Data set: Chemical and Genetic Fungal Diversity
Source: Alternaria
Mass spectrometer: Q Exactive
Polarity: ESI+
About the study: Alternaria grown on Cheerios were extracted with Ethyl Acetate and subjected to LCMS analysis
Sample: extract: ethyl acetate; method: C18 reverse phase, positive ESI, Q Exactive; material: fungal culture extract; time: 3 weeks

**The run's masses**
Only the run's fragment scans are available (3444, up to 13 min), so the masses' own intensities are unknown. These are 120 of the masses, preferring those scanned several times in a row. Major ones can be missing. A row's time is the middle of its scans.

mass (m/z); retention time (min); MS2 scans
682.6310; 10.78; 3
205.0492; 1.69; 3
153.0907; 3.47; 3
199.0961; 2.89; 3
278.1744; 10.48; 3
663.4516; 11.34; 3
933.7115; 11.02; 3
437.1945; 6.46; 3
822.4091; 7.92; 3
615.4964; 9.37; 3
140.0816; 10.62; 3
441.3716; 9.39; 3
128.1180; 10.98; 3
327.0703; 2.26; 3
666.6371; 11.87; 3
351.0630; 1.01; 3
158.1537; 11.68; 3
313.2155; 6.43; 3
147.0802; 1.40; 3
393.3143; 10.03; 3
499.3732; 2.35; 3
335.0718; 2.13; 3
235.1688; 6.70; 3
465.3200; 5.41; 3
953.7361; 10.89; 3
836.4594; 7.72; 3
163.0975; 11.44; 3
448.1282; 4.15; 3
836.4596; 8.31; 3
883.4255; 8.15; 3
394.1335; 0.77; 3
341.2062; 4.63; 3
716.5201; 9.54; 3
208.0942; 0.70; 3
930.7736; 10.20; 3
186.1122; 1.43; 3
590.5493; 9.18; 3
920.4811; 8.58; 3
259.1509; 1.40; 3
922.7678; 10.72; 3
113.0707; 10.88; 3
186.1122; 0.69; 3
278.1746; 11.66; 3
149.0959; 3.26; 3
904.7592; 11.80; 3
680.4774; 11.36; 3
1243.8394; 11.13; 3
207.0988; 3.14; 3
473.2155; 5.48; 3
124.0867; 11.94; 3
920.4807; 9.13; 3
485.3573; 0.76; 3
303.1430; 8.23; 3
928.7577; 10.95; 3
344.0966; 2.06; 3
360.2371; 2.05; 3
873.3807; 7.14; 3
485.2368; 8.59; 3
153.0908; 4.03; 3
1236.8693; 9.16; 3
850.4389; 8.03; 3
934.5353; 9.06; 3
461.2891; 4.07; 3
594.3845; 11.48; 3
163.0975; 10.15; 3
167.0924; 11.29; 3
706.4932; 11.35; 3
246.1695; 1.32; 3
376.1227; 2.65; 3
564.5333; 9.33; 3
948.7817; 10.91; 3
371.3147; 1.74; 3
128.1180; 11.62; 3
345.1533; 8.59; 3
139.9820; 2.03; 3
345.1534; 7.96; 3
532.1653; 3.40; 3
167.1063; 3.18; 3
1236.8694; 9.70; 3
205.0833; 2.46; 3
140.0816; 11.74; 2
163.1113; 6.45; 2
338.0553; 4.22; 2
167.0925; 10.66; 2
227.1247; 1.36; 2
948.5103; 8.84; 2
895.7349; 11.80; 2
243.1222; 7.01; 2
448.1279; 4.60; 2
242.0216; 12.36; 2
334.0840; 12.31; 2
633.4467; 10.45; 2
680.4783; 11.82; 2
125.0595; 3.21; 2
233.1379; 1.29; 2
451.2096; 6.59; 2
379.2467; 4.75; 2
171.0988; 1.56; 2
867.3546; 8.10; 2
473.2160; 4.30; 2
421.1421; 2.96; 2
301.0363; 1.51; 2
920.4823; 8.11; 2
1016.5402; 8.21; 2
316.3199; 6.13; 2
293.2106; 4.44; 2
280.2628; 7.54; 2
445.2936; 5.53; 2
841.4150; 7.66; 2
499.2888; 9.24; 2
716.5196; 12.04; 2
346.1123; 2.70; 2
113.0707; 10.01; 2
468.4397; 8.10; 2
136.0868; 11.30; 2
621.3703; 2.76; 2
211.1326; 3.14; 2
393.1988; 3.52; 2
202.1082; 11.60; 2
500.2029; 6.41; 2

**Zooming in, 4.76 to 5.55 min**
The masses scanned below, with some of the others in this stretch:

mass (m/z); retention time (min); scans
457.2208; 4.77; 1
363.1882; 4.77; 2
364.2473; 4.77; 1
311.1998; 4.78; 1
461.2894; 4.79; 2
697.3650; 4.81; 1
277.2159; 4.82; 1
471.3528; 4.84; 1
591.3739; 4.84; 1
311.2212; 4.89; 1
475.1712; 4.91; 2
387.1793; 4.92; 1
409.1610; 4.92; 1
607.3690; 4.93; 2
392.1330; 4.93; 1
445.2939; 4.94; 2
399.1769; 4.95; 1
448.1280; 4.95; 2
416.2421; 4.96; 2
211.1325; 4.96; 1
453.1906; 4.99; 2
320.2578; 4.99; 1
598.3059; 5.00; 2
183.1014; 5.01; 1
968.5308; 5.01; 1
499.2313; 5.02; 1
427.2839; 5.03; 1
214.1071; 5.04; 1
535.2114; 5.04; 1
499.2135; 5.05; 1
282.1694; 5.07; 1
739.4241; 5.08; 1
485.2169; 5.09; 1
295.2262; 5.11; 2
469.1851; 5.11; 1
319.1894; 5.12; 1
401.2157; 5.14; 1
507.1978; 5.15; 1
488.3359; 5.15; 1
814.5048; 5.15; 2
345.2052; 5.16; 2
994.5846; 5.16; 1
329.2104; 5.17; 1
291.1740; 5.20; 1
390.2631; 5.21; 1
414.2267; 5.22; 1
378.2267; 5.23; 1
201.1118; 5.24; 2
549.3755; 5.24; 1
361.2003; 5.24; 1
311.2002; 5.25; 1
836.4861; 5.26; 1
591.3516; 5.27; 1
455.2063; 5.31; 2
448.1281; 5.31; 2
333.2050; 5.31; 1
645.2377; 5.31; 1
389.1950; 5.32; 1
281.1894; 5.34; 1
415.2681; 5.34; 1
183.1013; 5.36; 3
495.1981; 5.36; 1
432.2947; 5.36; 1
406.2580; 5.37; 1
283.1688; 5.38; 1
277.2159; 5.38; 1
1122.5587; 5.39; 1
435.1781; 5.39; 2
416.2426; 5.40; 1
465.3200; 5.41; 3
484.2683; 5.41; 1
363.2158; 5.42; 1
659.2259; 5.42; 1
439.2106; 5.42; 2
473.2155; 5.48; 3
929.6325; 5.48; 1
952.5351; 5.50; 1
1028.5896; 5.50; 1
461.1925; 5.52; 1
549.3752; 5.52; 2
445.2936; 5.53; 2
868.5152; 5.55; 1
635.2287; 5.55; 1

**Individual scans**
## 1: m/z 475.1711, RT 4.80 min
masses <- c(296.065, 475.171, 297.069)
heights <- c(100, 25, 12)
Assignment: Ion formula probably C26H28NaO7+.
Assigned peaks:
  475.171 C26H28NaO7+ (precursor)
  296.065 C15H13NaO5+•

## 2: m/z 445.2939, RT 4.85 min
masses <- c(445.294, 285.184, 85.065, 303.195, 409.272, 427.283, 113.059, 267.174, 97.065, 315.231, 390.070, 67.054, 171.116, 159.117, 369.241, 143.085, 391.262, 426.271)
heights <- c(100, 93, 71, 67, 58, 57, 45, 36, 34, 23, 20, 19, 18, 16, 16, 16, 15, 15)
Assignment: The ion is C27H41O5+.
Assigned peaks:
  445.294 C27H41O5+ (precursor)
  427.283 C27H39O4+ loss of H2O
  409.272 C27H37O3+ loss of 2 H2O
  391.262 C27H35O2+ loss of 3 H2O
  369.241 C24H33O3+ loss of C3H8O2
  315.231 C21H31O2+
  303.195 C19H27O3+
  285.184 C19H25O2+
  267.174 C19H23O+
  171.116 C13H15+
  159.117 C12H15+
  143.085 C11H11+
  113.059 C6H9O2+
  97.065 C6H9O+
  85.065 C5H9O+
  67.054 C5H7+

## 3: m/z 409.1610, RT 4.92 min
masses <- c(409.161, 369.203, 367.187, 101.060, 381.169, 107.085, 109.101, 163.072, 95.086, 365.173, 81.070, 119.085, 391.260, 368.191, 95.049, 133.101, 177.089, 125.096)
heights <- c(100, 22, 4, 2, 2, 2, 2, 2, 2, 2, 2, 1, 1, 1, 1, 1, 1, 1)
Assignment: C22H26NaO6+; most likely C22H26O6 as [M+Na]+. No structure assigned.

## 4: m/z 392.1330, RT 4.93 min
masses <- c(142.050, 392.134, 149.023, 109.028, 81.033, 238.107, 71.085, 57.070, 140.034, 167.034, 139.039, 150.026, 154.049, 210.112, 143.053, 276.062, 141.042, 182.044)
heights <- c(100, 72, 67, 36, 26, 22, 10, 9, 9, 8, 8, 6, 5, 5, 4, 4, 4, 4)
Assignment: Ion formula probably C19H22NO8+.
Assigned peaks:
  392.134 C19H22NO8+ (precursor)
  238.107 C12H16NO4+
  210.112 C11H16NO3+
  167.034 C8H7O4+
  154.049 C7H8NO3+
  149.023 C8H5O3+
  142.050 C6H8NO3+
  140.034 C6H6NO3+
  139.039 C7H7O3+
  109.028 C6H5O2+
  81.033 C5H5O+
  71.085 C5H11+
  57.070 C4H9+

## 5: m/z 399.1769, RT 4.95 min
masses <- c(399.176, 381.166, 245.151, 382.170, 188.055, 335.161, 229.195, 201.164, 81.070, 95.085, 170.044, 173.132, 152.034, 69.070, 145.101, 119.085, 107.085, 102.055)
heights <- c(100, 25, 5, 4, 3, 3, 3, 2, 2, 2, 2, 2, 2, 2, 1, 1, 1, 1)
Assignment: C21H28NaO6+; most likely C21H28O6 as [M+Na]+. No structure assigned.
Assigned peaks:
  399.176 C21H28NaO6+ (precursor)
  381.166 C21H26NaO5+ loss of H2O
  335.161 C20H24NaO3+ loss of CH2O2 + H2O
  245.151 C14H22NaO2+
  229.195 C17H25+
  201.164 C15H21+
  173.132 C13H17+
  145.101 C11H13+
  119.085 C9H11+
  107.085 C8H11+
  95.085 C7H11+
  81.070 C6H9+
  69.070 C5H9+

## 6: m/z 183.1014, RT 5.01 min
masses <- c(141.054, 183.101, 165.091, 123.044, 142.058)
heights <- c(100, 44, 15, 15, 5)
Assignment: Level 3: related to the [M+H]+ ion of 2-Methyl-5-(prop-1-en-2-yl)cyclohex-3-enone, C=C(C)C1C=CC(C)C(=O)C1, with +O2 (+31.9898 Da). (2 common, 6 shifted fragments) So [M+H]+ of C10H14O3. Most simply two more oxygens, position undetermined. The scaffold is a hypothesis.
Assigned peaks:
  183.101 C10H15O3+ (precursor)
  165.091 C10H13O2+ loss of H2O
  141.054 C7H9O3+ loss of C3H6
  123.044 C7H7O2+ loss of C3H8O

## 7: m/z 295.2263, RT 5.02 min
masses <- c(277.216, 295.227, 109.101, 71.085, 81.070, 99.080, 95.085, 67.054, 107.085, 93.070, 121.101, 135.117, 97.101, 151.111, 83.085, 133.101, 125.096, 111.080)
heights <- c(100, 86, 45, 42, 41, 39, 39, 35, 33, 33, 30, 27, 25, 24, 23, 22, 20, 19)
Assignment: The ion is C18H31O3+.
Assigned peaks:
  295.227 C18H31O3+ (precursor)
  277.216 C18H29O2+ loss of H2O
  151.111 C10H15O+
  135.117 C10H15+
  133.101 C10H13+
  125.096 C8H13O+
  121.101 C9H13+
  111.080 C7H11O+
  109.101 C8H13+
  107.085 C8H11+
  99.080 C6H11O+
  97.101 C7H13+
  95.085 C7H11+
  93.070 C7H9+
  83.085 C6H11+
  81.070 C6H9+
  71.085 C5H11+
  67.054 C5H7+

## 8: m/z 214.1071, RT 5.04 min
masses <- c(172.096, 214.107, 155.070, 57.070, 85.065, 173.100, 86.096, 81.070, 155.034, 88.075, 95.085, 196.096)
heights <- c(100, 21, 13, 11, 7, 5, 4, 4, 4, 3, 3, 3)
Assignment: The ion is C10H16NO4+.
Assigned peaks:
  214.107 C10H16NO4+ (precursor)
  172.096 C8H14NO3+ loss of C2H2O
  155.070 C8H11O3+ loss of C2H5NO
  155.034 C7H7O4+ loss of C3H9N
  86.096 C5H12N+
  85.065 C5H9O+
  81.070 C6H9+
  57.070 C4H9+

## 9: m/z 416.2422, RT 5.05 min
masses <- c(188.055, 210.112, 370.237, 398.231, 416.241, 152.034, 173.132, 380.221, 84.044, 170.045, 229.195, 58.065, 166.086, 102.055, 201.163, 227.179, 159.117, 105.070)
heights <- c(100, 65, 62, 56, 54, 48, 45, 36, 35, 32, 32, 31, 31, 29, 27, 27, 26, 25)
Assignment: C24H34NO5+; most likely C24H33NO5 as [M+H]+. No structure assigned.
Assigned peaks:
  416.241 C24H34NO5+ (precursor)
  398.231 C24H32NO4+ loss of H2O
  380.221 C24H30NO3+ loss of 2 H2O
  370.237 C23H32NO3+ loss of CH2O2
  229.195 C17H25+
  227.179 C17H23+
  210.112 C11H16NO3+
  201.163 C15H21+
  188.055 C7H10NO5+
  173.132 C13H17+
  170.045 C7H8NO4+
  166.086 C9H12NO2+
  159.117 C12H15+
  152.034 C7H6NO3+
  105.070 C8H9+
  102.055 C4H8NO2+
  84.044 C4H6NO+
  58.065 C3H8N+

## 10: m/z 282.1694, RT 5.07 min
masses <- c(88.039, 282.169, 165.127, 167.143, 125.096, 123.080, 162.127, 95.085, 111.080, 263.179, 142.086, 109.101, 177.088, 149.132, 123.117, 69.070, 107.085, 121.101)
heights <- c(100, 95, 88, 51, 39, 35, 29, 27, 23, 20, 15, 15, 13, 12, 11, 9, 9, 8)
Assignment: The ion is C15H24NO4+.
Assigned peaks:
  282.169 C15H24NO4+ (precursor)
  167.143 C11H19O+
  165.127 C11H17O+
  162.127 C11H16N+
  149.132 C11H17+
  142.086 C7H12NO2+
  125.096 C8H13O+
  123.117 C9H15+
  123.080 C8H11O+
  121.101 C9H13+
  111.080 C7H11O+
  109.101 C8H13+
  107.085 C8H11+
  95.085 C7H11+
  88.039 C3H6NO2+
  69.070 C5H9+

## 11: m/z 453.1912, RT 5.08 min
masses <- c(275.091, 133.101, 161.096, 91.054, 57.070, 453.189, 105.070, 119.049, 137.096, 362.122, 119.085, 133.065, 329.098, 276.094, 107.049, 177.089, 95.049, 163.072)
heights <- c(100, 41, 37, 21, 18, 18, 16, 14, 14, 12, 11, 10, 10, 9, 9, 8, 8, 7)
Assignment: The ion is C26H29O7+.
Assigned peaks:
  453.189 C26H29O7+ (precursor)
  275.091 C15H15O5+
  161.096 C11H13O+
  137.096 C9H13O+
  133.101 C10H13+
  133.065 C9H9O+
  119.085 C9H11+
  119.049 C8H7O+
  107.049 C7H7O+
  105.070 C8H9+
  95.049 C6H7O+
  91.054 C7H7+
  57.070 C4H9+

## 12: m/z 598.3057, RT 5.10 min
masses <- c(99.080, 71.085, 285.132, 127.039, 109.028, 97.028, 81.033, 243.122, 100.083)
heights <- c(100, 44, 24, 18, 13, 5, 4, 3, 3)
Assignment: C26H48NO14+; most likely C26H44O14 as [M+NH4]+. No structure assigned.
Assigned peaks:
  285.132 C14H21O6+
  127.039 C6H7O3+
  109.028 C6H5O2+
  99.080 C6H11O+
  97.028 C5H5O2+
  71.085 C5H11+

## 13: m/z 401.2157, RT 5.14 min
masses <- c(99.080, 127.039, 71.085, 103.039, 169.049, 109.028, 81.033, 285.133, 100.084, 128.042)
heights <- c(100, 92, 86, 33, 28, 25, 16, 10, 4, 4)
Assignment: Level 3: related to the [M+H-H2O]+ ion of Acyl-sugar G3:18:0(6,7,5), CCC(C)CCC(=O)OC1C(CO)OC(OC(=O)CC(C)C)C(O)C1OC(=O)CCC(C)C, with -C4H8 (-56.0626 Da). (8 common, 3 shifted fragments) That gives C20H33O8+. Treat the relationship as a lead only.
Assigned peaks:
  285.133 C14H21O6+
  169.049 C8H9O4+
  127.039 C6H7O3+
  109.028 C6H5O2+
  99.080 C6H11O+

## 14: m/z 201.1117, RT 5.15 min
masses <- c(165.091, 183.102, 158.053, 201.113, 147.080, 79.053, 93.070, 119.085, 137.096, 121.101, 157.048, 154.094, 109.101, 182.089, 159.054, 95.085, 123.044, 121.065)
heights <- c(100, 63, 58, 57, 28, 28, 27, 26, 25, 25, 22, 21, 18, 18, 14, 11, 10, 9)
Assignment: C10H17O4+; most likely C10H16O4 as [M+H]+. No structure assigned.
Assigned peaks:
  201.113 C10H17O4+ (precursor)
  183.102 C10H15O3+ loss of H2O
  165.091 C10H13O2+ loss of 2 H2O
  147.080 C10H11O+ loss of 3 H2O
  137.096 C9H13O+ loss of CH2O2 + H2O
  123.044 C7H7O2+
  121.101 C9H13+ loss of CH4O4
  121.065 C8H9O+
  119.085 C9H11+
  109.101 C8H13+ loss of C2H4O4
  95.085 C7H11+
  93.070 C7H9+
  79.053 C6H7+

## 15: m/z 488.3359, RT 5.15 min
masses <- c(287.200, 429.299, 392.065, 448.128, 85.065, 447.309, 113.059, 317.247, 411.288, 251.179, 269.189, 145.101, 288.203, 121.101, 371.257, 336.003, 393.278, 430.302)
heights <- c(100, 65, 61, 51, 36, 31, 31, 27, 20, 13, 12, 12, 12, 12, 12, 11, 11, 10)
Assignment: The ion is C29H46NO5+. Another ion of the same compound would help confirm this.
Assigned peaks:
  447.309 C27H43O5+ loss of C2H3N
  429.299 C27H41O4+ loss of C2H5NO
  411.288 C27H39O3+ loss of C2H7NO2
  393.278 C27H37O2+
  371.257 C24H35O3+
  317.247 C21H33O2+
  287.200 C19H27O2+
  269.189 C19H25O+
  251.179 C19H23+
  145.101 C11H13+
  121.101 C9H13+
  113.059 C6H9O2+
  85.065 C5H9O+

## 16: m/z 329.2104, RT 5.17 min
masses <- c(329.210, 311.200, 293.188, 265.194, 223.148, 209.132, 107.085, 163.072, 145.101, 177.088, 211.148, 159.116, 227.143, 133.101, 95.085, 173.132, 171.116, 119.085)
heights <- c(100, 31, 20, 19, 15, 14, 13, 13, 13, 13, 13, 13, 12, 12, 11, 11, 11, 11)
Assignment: The ion is C21H29O3+.
Assigned peaks:
  329.210 C21H29O3+ (precursor)
  311.200 C21H27O2+ loss of H2O
  293.188 C21H25O+ loss of 2 H2O
  265.194 C20H25+ loss of CH2O2 + H2O
  227.143 C16H19O+
  223.148 C17H19+
  211.148 C16H19+
  209.132 C16H17+
  173.132 C13H17+
  171.116 C13H15+
  159.116 C12H15+
  145.101 C11H13+
  133.101 C10H13+
  119.085 C9H11+
  107.085 C8H11+
  95.085 C7H11+

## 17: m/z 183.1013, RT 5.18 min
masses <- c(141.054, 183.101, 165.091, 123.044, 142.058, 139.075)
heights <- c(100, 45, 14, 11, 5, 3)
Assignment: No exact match. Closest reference: 2-Methyl-5-(prop-1-en-2-yl)cyclohex-3-enone, C=C(C)C1C=CC(C)C(=O)C1 ([M+H]+ 151.1117), shifted by +31.9898 (+O2). 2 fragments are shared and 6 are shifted. Ion C10H15O3+, neutral C10H14O3. Likely change: two more oxygens. The link is tentative.
Assigned peaks:
  183.101 C10H15O3+ (precursor)
  165.091 C10H13O2+ loss of H2O
  141.054 C7H9O3+ loss of C3H6
  139.075 C8H11O2+ loss of C2H4O
  123.044 C7H7O2+ loss of C3H8O

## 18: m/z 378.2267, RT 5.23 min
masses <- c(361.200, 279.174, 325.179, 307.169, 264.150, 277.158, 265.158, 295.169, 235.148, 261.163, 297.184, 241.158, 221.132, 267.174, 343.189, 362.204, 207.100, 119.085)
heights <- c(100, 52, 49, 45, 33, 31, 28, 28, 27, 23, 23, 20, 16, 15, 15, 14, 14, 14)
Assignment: C21H32NO5+; most likely C21H28O5 as [M+NH4]+. No structure assigned.
Structure candidates for C21H28O5 [M+NH4]+, most likely first:
  CC12CCC(=O)C=C1C=CC1C2C(O)CC2(C)C1CCC2(O)C(=O)CO, p=12%
  other, p=88%
Assigned peaks:
  361.200 C21H29O5+ loss of NH3
  343.189 C21H27O4+ loss of H2O + NH3
  325.179 C21H25O3+ loss of 2 H2O + NH3
  307.169 C21H23O2+
  297.184 C20H25O2+
  295.169 C20H23O2+
  279.174 C20H23O+
  277.158 C20H21O+
  267.174 C19H23O+
  265.158 C19H21O+
  264.150 C19H20O+•
  261.163 C20H21+
  241.158 C17H21O+
  235.148 C18H19+
  207.100 C12H15O3+
  119.085 C9H11+

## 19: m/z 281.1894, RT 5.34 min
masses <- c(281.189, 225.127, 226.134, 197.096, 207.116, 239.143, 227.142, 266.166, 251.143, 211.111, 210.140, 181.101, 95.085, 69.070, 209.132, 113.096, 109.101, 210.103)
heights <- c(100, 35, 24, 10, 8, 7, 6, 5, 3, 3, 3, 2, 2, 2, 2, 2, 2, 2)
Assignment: The ion is C20H25O+.
Assigned peaks:
  281.189 C20H25O+ (precursor)
  266.166 C19H22O+•
  251.143 C18H19O+ loss of C2H6
  239.143 C17H19O+ loss of C3H6
  226.134 C16H18O+•
  225.127 C16H17O+ loss of C4H8
  211.111 C15H15O+ loss of C5H10
  209.132 C16H17+ loss of C4H8O
  207.116 C16H15+ loss of C4H10O
  197.096 C14H13O+ loss of C6H12
  181.101 C14H13+
  113.096 C7H13O+
  109.101 C8H13+
  95.085 C7H11+
  69.070 C5H9+

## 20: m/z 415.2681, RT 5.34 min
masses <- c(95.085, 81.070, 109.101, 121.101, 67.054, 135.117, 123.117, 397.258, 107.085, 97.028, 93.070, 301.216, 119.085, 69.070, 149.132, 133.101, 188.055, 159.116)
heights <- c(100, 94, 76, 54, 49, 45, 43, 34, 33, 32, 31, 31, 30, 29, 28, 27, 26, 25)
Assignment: C22H39O7+; most likely C22H38O7 as [M+H]+. No structure assigned.
Assigned peaks:
  397.258 C22H37O6+ loss of H2O
  301.216 C20H29O2+
  159.116 C12H15+
  149.132 C11H17+
  135.117 C10H15+
  133.101 C10H13+
  123.117 C9H15+
  121.101 C9H13+
  119.085 C9H11+
  109.101 C8H13+
  107.085 C8H11+
  97.028 C5H5O2+
  95.085 C7H11+
  93.070 C7H9+
  81.070 C6H9+
  69.070 C5H9+
  67.054 C5H7+

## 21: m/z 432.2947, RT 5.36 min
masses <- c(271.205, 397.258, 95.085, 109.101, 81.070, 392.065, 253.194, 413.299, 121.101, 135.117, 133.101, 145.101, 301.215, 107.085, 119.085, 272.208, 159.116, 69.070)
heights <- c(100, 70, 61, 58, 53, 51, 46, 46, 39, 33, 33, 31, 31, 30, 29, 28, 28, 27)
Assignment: Appears at about the same time as scan 20, and the two masses fit one molecule, C22H38O7, as [M+H]+ there and [M+NH4]+ here. The ion is then C22H42NO7+.
Assigned peaks:
  397.258 C22H37O6+ loss of H2O + NH3
  301.215 C20H29O2+
  271.205 C19H27O+
  253.194 C19H25+
  159.116 C12H15+
  145.101 C11H13+
  135.117 C10H15+
  133.101 C10H13+
  121.101 C9H13+
  119.085 C9H11+
  109.101 C8H13+
  107.085 C8H11+
  95.085 C7H11+
  81.070 C6H9+
  69.070 C5H9+

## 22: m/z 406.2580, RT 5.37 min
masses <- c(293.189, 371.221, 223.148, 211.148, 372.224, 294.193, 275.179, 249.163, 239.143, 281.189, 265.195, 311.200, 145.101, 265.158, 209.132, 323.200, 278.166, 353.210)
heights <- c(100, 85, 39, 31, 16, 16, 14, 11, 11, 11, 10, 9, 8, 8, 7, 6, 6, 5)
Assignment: C23H36NO5+; most likely C23H32O5 as [M+NH4]+. No structure assigned.
Assigned peaks:
  371.221 C23H31O4+ loss of H2O + NH3
  353.210 C23H29O3+ loss of 2 H2O + NH3
  323.200 C22H27O2+
  311.200 C21H27O2+
  293.189 C21H25O+
  281.189 C20H25O+
  275.179 C21H23+
  265.195 C20H25+
  223.148 C17H19+
  211.148 C16H19+
  209.132 C16H17+
  145.101 C11H13+

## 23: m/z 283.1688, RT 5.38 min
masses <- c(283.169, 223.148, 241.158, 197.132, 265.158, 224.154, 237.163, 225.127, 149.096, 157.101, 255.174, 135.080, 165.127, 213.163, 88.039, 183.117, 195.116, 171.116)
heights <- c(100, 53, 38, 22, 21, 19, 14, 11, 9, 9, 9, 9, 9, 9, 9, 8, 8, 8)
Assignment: The ion is C19H23O2+.
Assigned peaks:
  283.169 C19H23O2+ (precursor)
  265.158 C19H21O+ loss of H2O
  255.174 C18H23O+ loss of CO
  241.158 C17H21O+ loss of C2H2O
  237.163 C18H21+ loss of CH2O2
  225.127 C16H17O+ loss of C3H6O
  223.148 C17H19+ loss of C2H4O2
  213.163 C16H21+ loss of C3H2O2
  197.132 C15H17+ loss of C4H6O2
  195.116 C15H15+ loss of C4H8O2
  183.117 C14H15+
  171.116 C13H15+
  165.127 C11H17O+
  157.101 C12H13+
  149.096 C10H13O+
  135.080 C9H11O+

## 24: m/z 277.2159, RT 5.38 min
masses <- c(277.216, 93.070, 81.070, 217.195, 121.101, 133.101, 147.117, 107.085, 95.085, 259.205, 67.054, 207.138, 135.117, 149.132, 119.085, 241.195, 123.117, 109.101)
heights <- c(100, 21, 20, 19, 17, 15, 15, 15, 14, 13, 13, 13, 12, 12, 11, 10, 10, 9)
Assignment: The ion is C18H29O2+.
Assigned peaks:
  277.216 C18H29O2+ (precursor)
  259.205 C18H27O+ loss of H2O
  241.195 C18H25+ loss of 2 H2O
  217.195 C16H25+ loss of C2H4O2
  207.138 C13H19O2+ loss of C5H10
  149.132 C11H17+
  147.117 C11H15+
  135.117 C10H15+
  133.101 C10H13+
  123.117 C9H15+
  121.101 C9H13+
  119.085 C9H11+
  109.101 C8H13+
  107.085 C8H11+
  95.085 C7H11+
  93.070 C7H9+
  81.070 C6H9+
  67.054 C5H7+

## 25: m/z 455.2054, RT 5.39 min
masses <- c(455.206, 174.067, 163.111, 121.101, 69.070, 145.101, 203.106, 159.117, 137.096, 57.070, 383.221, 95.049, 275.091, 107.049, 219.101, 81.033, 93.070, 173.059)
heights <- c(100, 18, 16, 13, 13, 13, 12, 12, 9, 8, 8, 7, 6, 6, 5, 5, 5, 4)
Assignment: The ion is C26H31O7+.
Assigned peaks:
  455.206 C26H31O7+ (precursor)
  383.221 C24H31O4+ loss of C2O3
  275.091 C15H15O5+
  219.101 C13H15O3+
  203.106 C13H15O2+
  174.067 C11H10O2+•
  173.059 C11H9O2+
  163.111 C11H15O+
  159.117 C12H15+
  145.101 C11H13+
  137.096 C9H13O+
  121.101 C9H13+
  107.049 C7H7O+
  95.049 C6H7O+
  93.070 C7H9+
  81.033 C5H5O+
  69.070 C5H9+
  57.070 C4H9+

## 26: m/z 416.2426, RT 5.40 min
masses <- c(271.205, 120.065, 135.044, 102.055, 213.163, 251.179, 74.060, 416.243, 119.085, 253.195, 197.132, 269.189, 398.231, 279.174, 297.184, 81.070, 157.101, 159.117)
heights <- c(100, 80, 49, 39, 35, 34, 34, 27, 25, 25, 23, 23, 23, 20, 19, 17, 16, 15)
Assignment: The ion is C24H34NO5+.
Assigned peaks:
  416.243 C24H34NO5+ (precursor)
  398.231 C24H32NO4+ loss of H2O
  297.184 C20H25O2+
  279.174 C20H23O+
  271.205 C19H27O+
  269.189 C19H25O+
  253.195 C19H25+
  251.179 C19H23+
  213.163 C16H21+
  197.132 C15H17+
  159.117 C12H15+
  157.101 C12H13+
  135.044 C8H7O2+
  120.065 C4H10NO3+
  119.085 C9H11+
  102.055 C4H8NO2+
  81.070 C6H9+
  74.060 C3H8NO+

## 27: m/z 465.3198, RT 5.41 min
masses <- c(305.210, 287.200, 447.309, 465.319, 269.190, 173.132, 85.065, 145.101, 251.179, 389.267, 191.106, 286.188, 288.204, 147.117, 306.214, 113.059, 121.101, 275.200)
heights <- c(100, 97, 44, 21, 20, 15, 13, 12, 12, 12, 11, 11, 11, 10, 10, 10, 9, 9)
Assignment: The ion is C27H45O6+. Class: Steroids and steroid derivatives.
Assigned peaks:
  465.319 C27H45O6+ (precursor)
  447.309 C27H43O5+ loss of H2O
  389.267 C24H37O4+ loss of C3H8O2
  305.210 C19H29O3+
  287.200 C19H27O2+
  275.200 C18H27O2+
  251.179 C19H23+
  191.106 C12H15O2+
  173.132 C13H17+
  147.117 C11H15+
  145.101 C11H13+
  121.101 C9H13+
  113.059 C6H9O2+
  85.065 C5H9O+

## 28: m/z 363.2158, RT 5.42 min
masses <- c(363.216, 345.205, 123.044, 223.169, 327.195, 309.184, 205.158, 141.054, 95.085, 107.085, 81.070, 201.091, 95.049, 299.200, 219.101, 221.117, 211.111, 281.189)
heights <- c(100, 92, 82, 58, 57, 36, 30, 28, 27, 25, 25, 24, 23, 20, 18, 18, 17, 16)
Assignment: The ion is C21H31O5+.
Assigned peaks:
  363.216 C21H31O5+ (precursor)
  345.205 C21H29O4+ loss of H2O
  327.195 C21H27O3+ loss of 2 H2O
  309.184 C21H25O2+ loss of 3 H2O
  299.200 C20H27O2+ loss of CH2O2 + H2O
  281.189 C20H25O+
  223.169 C14H23O2+
  221.117 C13H17O3+
  219.101 C13H15O3+
  205.158 C14H21O+
  201.091 C13H13O2+
  141.054 C7H9O3+
  123.044 C7H7O2+
  107.085 C8H11+
  95.085 C7H11+
  95.049 C6H7O+
  81.070 C6H9+

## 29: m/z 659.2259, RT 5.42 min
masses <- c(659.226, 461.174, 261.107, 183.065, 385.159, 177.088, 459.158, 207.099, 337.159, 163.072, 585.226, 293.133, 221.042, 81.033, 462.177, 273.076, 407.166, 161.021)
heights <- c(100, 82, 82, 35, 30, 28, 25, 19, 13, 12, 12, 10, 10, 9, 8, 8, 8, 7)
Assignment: Precursor loses C2H2O3 to 585.226. Small ions: 81.033 C5H5O+.

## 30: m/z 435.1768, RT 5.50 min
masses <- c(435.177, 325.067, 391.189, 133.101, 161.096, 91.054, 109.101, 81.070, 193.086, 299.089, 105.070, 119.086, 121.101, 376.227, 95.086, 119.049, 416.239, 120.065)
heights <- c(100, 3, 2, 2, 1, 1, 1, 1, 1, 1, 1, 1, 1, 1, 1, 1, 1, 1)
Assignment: Small ions: 133.101 C10H13+, 121.101 C9H13+, 120.065 C4H10NO3+, 119.086 C9H11+, 109.101 C8H13+, 105.070 C8H9+, 95.086 C7H11+, 91.054 C7H7+, 81.070 C6H9+. Commonly read as 91.054 (benzyl or tropylium), though other structures fit. Formula candidates: C24H28NaO6+, score 0.24.

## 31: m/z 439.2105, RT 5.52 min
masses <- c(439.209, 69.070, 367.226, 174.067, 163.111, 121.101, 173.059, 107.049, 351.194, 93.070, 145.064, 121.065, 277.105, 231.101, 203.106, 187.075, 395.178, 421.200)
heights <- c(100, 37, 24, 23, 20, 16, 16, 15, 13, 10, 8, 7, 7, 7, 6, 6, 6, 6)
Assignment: The ion is C26H31O6+.
Assigned peaks:
  439.209 C26H31O6+ (precursor)
  421.200 C26H29O5+ loss of H2O
  367.226 C24H31O3+ loss of C2O3
  351.194 C23H27O3+ loss of C3H4O3
  277.105 C15H17O5+
  231.101 C14H15O3+
  203.106 C13H15O2+
  187.075 C12H11O2+
  174.067 C11H10O2+•
  173.059 C11H9O2+
  163.111 C11H15O+
  145.064 C10H9O+
  121.101 C9H13+
  121.065 C8H9O+
  107.049 C7H7O+
  93.070 C7H9+
  69.070 C5H9+

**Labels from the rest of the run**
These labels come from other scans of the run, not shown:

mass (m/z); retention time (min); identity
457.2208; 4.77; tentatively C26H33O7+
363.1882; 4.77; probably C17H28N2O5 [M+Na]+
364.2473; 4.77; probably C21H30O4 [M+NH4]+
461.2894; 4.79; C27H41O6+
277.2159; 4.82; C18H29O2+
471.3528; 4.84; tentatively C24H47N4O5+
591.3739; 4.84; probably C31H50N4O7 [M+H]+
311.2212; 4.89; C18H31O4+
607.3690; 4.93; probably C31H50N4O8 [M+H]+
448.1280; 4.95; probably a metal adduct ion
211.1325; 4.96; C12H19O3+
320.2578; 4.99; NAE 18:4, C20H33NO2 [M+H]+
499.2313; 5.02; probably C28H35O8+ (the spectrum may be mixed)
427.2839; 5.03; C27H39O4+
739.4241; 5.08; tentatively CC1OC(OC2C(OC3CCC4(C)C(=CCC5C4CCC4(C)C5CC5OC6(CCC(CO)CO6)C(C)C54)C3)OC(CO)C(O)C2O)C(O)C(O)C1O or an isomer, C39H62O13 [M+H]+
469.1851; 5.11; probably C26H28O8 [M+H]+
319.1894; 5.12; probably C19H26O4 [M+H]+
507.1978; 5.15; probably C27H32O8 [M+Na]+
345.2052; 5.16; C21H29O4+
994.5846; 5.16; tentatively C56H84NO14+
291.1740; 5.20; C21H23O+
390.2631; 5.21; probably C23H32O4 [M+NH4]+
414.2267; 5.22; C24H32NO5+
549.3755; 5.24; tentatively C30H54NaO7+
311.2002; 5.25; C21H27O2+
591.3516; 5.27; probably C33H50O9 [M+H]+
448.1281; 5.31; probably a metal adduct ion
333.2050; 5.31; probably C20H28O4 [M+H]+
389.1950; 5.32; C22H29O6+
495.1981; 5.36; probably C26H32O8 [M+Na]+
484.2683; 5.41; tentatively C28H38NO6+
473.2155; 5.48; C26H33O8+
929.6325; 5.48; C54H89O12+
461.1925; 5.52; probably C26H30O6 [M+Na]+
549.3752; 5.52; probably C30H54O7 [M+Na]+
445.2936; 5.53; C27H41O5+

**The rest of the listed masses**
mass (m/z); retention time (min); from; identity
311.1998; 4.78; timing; probably [M+H-2H2O]+ of the molecule that gives 364.2473 (C21H30O4)
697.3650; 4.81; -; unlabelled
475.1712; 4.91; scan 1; tentatively C26H28NaO7+
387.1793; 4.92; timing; probably [M+H]+ of the molecule that gives 409.1610 (C22H26O6)
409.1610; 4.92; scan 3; probably C22H26O6 [M+Na]+
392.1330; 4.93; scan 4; tentatively C19H22NO8+
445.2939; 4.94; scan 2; C27H41O5+
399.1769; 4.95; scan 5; probably C21H28O6 [M+Na]+
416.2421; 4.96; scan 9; probably C24H33NO5 [M+H]+
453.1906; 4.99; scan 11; C26H29O7+
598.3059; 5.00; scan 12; probably C26H44O14 [M+NH4]+
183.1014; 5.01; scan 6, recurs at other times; probably C10H14O3 [M+H]+ (perhaps background, or a peak's tail)
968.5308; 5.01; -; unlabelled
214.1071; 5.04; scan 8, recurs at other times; C10H16NO4+ (perhaps background, or a peak's tail)
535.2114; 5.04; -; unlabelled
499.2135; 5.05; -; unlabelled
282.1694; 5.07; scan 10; C15H24NO4+
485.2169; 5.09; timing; probably [M+H]+ of the molecule that gives 507.1978 (C27H32O8)
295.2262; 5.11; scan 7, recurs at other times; C18H31O3+ (perhaps background, or a peak's tail)
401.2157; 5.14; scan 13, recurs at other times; C20H33O8+ (perhaps background, or a peak's tail)
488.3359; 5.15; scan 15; probably C29H46NO5+
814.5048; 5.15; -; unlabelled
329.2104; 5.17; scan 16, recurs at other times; C21H29O3+ (perhaps background, or a peak's tail)
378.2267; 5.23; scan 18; probably C21H28O5 [M+NH4]+
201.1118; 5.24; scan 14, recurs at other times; probably C10H16O4 [M+H]+ (perhaps background, or a peak's tail)
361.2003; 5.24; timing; probably [M+H]+ of the molecule that gives 378.2267 (C21H28O5)
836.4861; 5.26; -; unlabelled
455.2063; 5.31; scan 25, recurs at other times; C26H31O7+ (perhaps background, or a peak's tail)
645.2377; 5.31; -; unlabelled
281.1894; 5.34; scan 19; C20H25O+
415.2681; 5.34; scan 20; probably C22H38O7 [M+H]+
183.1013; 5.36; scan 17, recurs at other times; probably C10H14O3 [M+H]+ (perhaps background, or a peak's tail)
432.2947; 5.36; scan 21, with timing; probably [M+NH4]+ of the molecule that gives 415.2681 (C22H38O7)
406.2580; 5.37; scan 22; probably C23H32O5 [M+NH4]+
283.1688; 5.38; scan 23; C19H23O2+
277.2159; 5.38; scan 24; C18H29O2+
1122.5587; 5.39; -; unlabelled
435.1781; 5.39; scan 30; unlabelled
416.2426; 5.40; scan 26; C24H34NO5+
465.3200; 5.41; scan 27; C27H45O6+
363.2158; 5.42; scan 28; C21H31O5+
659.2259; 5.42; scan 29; unlabelled
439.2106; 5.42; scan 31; C26H31O6+
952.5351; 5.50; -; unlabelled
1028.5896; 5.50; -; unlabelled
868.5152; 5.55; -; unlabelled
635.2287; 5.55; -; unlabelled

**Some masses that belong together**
- At 4.77 min, 2 masses probably come from one molecule, C21H30O4: 364.2473 [M+NH4]+ and 311.1998 [M+H-2H2O]+.
- At 4.92 min, 2 masses probably come from one molecule, C22H26O6: 409.1610 [M+Na]+ and 387.1793 [M+H]+.
- At 5.15 min, 2 masses probably come from one molecule, C27H32O8: 507.1978 [M+Na]+ and 485.2169 [M+H]+.
- At 5.23 min, 2 masses probably come from one molecule, C21H28O5: 378.2267 [M+NH4]+ and 361.2003 [M+H]+.
- At 5.34 min, 2 masses probably come from one molecule, C22H38O7: 415.2681 [M+H]+ and 432.2947 [M+NH4]+.